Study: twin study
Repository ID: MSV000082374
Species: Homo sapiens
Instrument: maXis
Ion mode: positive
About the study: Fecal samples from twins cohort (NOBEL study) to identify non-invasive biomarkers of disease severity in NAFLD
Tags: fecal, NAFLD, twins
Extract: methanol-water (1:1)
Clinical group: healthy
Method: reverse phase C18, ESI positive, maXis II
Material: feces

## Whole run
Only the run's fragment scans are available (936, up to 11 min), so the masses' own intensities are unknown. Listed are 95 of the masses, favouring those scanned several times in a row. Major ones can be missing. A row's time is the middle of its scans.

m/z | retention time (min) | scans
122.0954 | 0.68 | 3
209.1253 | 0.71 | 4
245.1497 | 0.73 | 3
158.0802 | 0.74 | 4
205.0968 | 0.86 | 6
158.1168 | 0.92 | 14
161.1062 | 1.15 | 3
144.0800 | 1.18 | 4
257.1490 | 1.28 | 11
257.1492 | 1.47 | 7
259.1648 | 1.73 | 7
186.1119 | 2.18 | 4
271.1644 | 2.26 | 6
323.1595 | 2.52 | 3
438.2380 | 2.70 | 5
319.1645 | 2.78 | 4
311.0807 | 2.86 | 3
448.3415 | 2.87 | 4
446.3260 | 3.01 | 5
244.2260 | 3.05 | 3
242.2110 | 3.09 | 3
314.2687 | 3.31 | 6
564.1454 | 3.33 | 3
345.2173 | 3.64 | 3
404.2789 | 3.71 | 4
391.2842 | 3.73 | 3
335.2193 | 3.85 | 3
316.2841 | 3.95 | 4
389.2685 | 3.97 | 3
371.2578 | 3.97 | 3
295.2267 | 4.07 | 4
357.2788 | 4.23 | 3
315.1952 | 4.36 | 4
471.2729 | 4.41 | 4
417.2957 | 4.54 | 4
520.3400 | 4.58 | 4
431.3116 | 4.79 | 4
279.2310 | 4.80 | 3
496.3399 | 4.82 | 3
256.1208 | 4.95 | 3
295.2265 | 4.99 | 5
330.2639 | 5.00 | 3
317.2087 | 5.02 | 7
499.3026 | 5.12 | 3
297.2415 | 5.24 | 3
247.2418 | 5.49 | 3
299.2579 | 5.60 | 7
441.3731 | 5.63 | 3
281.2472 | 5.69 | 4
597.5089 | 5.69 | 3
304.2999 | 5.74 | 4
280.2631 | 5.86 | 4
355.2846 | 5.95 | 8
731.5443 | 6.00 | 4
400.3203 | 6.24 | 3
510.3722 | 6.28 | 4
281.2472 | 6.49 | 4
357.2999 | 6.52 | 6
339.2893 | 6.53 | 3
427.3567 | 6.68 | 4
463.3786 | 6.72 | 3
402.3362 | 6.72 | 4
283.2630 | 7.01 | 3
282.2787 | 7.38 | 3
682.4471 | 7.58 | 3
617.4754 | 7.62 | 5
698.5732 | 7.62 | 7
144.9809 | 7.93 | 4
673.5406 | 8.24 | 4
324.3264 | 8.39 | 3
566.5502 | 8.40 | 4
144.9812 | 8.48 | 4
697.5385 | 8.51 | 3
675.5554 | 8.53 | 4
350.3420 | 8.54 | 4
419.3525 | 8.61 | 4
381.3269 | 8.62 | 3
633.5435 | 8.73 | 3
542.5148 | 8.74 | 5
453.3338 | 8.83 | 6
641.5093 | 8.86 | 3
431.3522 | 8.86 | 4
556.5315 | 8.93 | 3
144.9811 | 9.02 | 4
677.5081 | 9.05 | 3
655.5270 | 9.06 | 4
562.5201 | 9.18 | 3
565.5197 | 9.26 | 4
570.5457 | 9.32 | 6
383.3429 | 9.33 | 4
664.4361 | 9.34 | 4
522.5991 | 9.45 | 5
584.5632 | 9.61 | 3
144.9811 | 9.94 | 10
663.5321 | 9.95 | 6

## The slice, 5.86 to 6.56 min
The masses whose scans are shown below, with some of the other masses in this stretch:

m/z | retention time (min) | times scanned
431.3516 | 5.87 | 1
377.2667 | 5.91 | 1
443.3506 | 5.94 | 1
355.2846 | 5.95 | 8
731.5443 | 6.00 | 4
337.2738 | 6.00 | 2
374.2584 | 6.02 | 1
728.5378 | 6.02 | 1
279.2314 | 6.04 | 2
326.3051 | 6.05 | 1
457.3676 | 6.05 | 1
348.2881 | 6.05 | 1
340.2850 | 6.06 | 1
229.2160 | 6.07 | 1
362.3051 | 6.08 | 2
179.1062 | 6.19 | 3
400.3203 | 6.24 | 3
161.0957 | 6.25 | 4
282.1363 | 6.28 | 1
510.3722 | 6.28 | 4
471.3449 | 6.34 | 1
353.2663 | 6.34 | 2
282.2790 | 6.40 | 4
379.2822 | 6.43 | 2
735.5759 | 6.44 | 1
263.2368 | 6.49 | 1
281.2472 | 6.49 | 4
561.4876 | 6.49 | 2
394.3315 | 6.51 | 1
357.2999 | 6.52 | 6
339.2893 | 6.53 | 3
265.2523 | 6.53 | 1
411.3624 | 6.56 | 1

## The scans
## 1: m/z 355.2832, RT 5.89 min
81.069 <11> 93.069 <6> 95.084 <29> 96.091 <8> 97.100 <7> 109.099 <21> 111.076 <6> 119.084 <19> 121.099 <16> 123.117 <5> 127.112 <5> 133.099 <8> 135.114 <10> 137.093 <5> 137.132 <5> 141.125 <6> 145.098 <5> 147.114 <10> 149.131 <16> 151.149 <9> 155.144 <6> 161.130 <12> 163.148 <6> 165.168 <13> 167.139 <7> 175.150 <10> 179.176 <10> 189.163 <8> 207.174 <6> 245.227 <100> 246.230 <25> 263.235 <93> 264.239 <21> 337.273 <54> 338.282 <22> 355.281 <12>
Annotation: C21H38O4, seen as [M+H]+: MG 18:2. The chain is known only by its carbons and double bonds.
Peaks:
81.069 C6H9+
93.069 C7H9+
97.100 C7H13+
123.117 C9H15+
137.132 C10H17+
163.148 C12H19+
189.163 C14H21+
207.174 C14H23O+
263.235 C18H31O+ loss of C3H8O3
337.273 C21H37O3+ loss of H2O
355.281 precursor

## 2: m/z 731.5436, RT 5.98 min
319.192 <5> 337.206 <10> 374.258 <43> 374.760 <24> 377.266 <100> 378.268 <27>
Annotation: Comes out with scan 1, and together they fit one molecule, C21H38O4, as [M+H]+ there and [2M+Na]+ here. Probably MG 18:2, C21H38O4, as [2M+Na]+. This ion alone may not settle the call. (p = 0.77).
Peaks:
374.258 C27H34O+•

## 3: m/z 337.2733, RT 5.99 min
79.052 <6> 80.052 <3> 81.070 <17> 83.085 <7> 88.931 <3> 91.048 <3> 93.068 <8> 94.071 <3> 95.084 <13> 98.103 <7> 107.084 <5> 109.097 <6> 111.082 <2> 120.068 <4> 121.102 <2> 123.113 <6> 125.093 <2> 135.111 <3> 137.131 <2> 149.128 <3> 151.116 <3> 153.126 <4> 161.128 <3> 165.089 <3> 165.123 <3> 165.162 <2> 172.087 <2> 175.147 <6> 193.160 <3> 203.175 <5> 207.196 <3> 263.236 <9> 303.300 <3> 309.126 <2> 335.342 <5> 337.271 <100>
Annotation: A weak lead: MG 18:2, C21H38O4, [M+H-H2O]+.

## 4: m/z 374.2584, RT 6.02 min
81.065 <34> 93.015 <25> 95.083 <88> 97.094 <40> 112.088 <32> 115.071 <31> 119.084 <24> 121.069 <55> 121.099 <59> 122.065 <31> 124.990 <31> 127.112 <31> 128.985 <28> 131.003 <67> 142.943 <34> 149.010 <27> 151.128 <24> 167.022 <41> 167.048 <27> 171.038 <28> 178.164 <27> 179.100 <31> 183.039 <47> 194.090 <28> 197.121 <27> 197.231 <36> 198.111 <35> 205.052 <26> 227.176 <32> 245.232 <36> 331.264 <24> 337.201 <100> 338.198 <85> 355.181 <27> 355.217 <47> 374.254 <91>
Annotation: Small ions: 127.112 C8H15O+, 119.084 C9H11+. No confident formula. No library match.

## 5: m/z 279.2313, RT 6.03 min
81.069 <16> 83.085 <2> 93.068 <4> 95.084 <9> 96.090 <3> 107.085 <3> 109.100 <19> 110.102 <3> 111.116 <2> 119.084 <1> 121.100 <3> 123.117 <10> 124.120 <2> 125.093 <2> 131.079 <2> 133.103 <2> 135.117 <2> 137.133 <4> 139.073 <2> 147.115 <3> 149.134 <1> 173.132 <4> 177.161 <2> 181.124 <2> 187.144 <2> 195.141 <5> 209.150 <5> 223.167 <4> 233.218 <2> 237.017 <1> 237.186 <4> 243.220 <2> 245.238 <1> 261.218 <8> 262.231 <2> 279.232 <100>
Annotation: Ion formula C18H31O2+; adduct and structure open. A better scan would help confirm this. (p = 0.97).
Peaks:
81.069 C6H9+
83.085 C6H11+
95.084 C7H11+
107.085 C8H11+
109.100 C8H13+
111.116 C8H15+
121.100 C9H13+
123.117 C9H15+
135.117 C10H15+
279.232 precursor

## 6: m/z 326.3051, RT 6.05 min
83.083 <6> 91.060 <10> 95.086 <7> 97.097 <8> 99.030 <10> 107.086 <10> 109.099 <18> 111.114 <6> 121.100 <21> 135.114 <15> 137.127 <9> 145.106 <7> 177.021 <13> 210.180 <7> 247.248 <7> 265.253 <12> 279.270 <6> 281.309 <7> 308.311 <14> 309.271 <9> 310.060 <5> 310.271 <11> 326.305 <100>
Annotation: Ion formula C20H40NO2+; adduct and structure open.

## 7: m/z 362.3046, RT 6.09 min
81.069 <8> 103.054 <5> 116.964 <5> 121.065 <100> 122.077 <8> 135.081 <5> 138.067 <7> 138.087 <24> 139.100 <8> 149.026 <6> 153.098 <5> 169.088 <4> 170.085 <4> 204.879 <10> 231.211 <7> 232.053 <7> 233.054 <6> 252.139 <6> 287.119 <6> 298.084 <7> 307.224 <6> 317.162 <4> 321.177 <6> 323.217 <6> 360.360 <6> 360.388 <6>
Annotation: Ion formula C23H40NO2+; adduct and structure open. (p = 0.99). Likely class: Phenols.
Peaks:
81.069 C6H9+
103.054 C8H7+
121.065 C8H9O+

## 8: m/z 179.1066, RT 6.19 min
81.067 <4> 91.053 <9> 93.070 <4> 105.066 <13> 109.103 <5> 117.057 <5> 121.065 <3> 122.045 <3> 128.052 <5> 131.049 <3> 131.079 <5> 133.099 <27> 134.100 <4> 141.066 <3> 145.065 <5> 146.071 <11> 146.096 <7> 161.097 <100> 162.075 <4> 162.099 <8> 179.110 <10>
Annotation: Ion formula C11H15O2+; adduct and structure open. A better scan would help confirm this.

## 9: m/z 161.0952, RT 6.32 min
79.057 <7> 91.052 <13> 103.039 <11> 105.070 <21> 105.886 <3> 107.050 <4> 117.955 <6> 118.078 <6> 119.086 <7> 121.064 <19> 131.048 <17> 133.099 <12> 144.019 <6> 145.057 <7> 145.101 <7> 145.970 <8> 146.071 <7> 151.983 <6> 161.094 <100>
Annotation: Best ion formula, uncertain: C11H13O+. A better scan would help confirm this.

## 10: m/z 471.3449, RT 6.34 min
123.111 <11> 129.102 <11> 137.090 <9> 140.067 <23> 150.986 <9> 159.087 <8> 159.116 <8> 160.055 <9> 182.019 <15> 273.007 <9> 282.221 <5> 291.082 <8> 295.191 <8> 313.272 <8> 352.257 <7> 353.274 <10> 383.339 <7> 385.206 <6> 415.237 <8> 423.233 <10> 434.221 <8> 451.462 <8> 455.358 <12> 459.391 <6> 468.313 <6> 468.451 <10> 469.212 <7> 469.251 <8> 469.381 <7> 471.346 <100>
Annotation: Small ions: 159.116 C12H15+, 129.102 C6H13N2O+. No confident formula. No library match.

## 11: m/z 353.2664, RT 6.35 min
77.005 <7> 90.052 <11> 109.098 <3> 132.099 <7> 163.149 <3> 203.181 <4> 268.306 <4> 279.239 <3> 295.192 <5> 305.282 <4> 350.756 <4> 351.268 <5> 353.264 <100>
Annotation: Ion formula C19H38NaO4+; adduct and structure open. This ion alone may not settle the call.

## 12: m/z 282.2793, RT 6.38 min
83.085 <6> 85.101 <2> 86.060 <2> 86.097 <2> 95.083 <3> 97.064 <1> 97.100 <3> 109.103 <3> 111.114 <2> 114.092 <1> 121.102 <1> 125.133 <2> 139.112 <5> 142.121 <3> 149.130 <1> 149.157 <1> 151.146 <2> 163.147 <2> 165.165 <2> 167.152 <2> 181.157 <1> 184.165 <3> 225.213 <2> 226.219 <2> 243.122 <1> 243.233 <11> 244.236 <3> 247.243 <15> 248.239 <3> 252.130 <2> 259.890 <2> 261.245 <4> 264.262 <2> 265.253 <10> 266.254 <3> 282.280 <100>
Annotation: Losses from the precursor: NH3 to 265.253. Small ions: 97.100 C7H13+, 86.060 C4H8NO+, 85.101 C6H13+, 83.085 C6H11+. No confident formula. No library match.

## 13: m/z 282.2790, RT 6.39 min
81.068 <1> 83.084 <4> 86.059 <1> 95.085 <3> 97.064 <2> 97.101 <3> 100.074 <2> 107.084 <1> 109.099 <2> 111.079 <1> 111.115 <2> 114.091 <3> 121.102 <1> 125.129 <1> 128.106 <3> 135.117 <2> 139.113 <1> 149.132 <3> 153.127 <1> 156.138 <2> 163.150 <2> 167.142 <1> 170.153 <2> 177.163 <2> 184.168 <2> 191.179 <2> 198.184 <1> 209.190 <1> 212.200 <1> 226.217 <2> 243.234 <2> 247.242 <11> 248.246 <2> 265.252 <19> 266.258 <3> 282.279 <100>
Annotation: Likely formula C18H35NO ([M+H]+, ion C18H36NO+). (p = 0.79).
Peaks:
83.084 C6H11+
86.059 C4H8NO+
95.085 C7H11+
97.064 C6H9O+
97.101 C7H13+
100.074 C5H10NO+
111.079 C7H11O+
114.091 C6H12NO+
128.106 C7H14NO+
135.117 C10H15+
149.132 C11H17+
153.127 C10H17O+
156.138 C9H18NO+
167.142 C11H19O+
170.153 C10H20NO+
184.168 C11H22NO+ loss of C7H14
198.184 C12H24NO+ loss of C6H12
209.190 C14H25O+ loss of C4H11N
212.200 C13H26NO+ loss of C5H10
226.217 C14H28NO+ loss of C4H8
247.242 C18H31+ loss of H2O + NH3
265.252 C18H33O+ loss of NH3
282.279 precursor

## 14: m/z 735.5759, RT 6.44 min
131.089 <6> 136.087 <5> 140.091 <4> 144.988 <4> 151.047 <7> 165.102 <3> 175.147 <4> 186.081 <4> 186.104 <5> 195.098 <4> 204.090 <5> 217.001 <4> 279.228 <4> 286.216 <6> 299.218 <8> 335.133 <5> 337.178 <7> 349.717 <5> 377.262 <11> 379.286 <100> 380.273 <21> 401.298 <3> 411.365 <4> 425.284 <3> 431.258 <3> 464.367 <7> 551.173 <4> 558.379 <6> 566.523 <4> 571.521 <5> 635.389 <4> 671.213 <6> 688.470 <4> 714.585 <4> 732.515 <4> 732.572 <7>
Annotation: Ion formula C42H80NaO8+; adduct and structure open. A better scan would help confirm this.

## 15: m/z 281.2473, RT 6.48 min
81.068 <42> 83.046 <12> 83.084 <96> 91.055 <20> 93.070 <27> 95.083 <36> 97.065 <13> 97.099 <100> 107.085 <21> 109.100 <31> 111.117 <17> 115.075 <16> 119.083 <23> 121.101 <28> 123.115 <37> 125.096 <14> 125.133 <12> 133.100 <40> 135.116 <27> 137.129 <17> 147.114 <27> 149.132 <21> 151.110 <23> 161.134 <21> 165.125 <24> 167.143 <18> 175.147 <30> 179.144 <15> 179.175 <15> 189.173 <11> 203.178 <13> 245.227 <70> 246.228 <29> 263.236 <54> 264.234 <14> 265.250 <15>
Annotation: Ion formula C18H33O2+; adduct and structure open. A better scan would help confirm this.

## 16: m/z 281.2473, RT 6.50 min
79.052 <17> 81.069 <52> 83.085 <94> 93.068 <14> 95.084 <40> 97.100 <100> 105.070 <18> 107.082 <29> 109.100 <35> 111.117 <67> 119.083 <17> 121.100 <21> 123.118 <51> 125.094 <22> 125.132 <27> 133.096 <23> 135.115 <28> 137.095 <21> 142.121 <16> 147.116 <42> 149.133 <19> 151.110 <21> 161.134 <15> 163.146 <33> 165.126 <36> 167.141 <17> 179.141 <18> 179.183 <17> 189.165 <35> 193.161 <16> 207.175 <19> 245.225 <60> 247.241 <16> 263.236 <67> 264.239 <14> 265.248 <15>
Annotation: Ion formula C18H33O2+; adduct and structure open.

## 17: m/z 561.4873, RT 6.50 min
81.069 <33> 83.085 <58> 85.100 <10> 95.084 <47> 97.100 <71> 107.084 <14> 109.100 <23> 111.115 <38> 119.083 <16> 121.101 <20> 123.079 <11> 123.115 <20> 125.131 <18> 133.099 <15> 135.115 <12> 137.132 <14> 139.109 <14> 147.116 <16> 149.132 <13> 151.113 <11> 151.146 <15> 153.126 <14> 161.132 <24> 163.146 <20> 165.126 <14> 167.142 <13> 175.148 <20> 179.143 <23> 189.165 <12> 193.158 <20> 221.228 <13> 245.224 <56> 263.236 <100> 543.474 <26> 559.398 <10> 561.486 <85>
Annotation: Ion formula C36H65O4+; adduct and structure open. (p = 1.00).
Peaks:
81.069 C6H9+
83.085 C6H11+
85.100 C6H13+
95.084 C7H11+
97.100 C7H13+
111.115 C8H15+
121.101 C9H13+
123.079 C8H11O+
123.115 C9H15+
125.131 C9H17+
137.132 C10H17+
147.116 C11H15+
149.132 C11H17+
151.146 C11H19+
153.126 C10H17O+
161.132 C12H17+
163.146 C12H19+
165.126 C11H17O+
167.142 C11H19O+
175.148 C13H19+
179.143 C12H19O+
193.158 C13H21O+
245.224 C18H29+
263.236 C18H31O+
543.474 C36H63O3+ loss of H2O
561.486 precursor

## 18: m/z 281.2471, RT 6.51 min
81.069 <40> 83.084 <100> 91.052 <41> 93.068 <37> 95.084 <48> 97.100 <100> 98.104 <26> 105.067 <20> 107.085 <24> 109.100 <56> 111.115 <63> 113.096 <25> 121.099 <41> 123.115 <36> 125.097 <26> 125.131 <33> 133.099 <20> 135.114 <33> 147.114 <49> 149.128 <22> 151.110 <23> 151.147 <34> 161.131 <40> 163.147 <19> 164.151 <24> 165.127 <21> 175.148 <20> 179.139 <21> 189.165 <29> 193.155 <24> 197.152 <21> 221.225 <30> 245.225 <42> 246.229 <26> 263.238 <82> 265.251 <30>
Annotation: Ion formula C18H33O2+; adduct and structure open. A better scan would help confirm this. Much of the strong signal is not assigned to this ion.

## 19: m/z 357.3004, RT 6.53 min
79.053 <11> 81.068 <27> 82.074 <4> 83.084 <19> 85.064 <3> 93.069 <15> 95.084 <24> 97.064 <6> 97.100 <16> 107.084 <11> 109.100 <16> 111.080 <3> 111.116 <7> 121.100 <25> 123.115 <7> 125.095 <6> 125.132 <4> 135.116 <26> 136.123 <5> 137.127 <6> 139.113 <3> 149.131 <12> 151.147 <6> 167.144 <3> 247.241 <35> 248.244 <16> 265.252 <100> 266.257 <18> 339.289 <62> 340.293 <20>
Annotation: Lipid MG 18:1 (C21H40O4, [M+H]+), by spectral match. Double-bond position and branching are not determined. (monoacylglycerol).
Peaks:
83.084 C6H11+
85.064 C5H9O+
93.069 C7H9+
95.084 C7H11+
97.064 C6H9O+
107.084 C8H11+
109.100 C8H13+
111.080 C7H11O+
111.116 C8H15+
121.100 C9H13+
123.115 C9H15+
125.095 C8H13O+
125.132 C9H17+
135.116 C10H15+
149.131 C11H17+
151.147 C11H19+
247.241 C18H31+
265.252 C18H33O+ loss of C3H8O3
339.289 C21H39O3+ loss of H2O

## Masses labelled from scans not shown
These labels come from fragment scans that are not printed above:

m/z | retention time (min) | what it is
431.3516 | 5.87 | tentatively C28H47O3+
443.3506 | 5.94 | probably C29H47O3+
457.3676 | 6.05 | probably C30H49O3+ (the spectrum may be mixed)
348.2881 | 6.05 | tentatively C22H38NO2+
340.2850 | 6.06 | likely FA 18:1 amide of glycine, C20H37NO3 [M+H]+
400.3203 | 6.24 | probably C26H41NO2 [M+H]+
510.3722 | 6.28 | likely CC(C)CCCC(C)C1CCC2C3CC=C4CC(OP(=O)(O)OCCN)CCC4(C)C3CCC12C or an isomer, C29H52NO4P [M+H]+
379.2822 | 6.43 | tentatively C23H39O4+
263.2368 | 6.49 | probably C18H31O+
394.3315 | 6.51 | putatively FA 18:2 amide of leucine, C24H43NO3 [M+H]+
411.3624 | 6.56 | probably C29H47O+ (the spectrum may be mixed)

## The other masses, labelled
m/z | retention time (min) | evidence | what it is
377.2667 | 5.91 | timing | probably [M+Na]+ of the molecule that gives 355.2846 (putatively MG 18:2)
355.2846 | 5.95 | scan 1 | putatively MG 18:2, C21H38O4 [M+H]+
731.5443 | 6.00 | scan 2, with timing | probably [2M+Na]+ of the molecule that gives 355.2846 (putatively MG 18:2)
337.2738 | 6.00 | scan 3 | tentatively MG 18:2, C21H38O4 [M+H-H2O]+
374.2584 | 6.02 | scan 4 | unknown
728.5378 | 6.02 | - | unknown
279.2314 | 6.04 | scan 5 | probably C18H31O2+
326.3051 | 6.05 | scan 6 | probably C20H40NO2+
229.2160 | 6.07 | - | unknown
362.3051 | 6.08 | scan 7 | C23H40NO2+
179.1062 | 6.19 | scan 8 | probably C11H15O2+
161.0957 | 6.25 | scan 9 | tentatively C11H13O+
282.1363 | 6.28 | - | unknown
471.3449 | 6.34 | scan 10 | unknown
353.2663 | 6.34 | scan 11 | probably C19H38NaO4+
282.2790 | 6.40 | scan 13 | probably C18H35NO [M+H]+
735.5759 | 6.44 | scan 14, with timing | probably [2M+Na]+ of the molecule that gives 357.2999 (putatively MG 18:1)
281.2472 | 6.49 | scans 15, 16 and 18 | probably C18H33O2+
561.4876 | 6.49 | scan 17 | C36H65O4+
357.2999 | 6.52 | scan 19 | putatively MG 18:1, C21H40O4 [M+H]+
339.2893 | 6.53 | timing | probably [M+H-H2O]+ of the molecule that gives 357.2999 (putatively MG 18:1)
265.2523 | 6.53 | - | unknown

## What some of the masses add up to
- At 5.95 min, 3 masses probably come from one molecule, putatively MG 18:2 (C21H38O4): 355.2846 [M+H]+, 377.2667 [M+Na]+ and 731.5443 [2M+Na]+.
- At 6.52 min, 3 masses probably come from one molecule, putatively MG 18:1 (C21H40O4): 357.2999 [M+H]+, 339.2893 [M+H-H2O]+ and 735.5759 [2M+Na]+.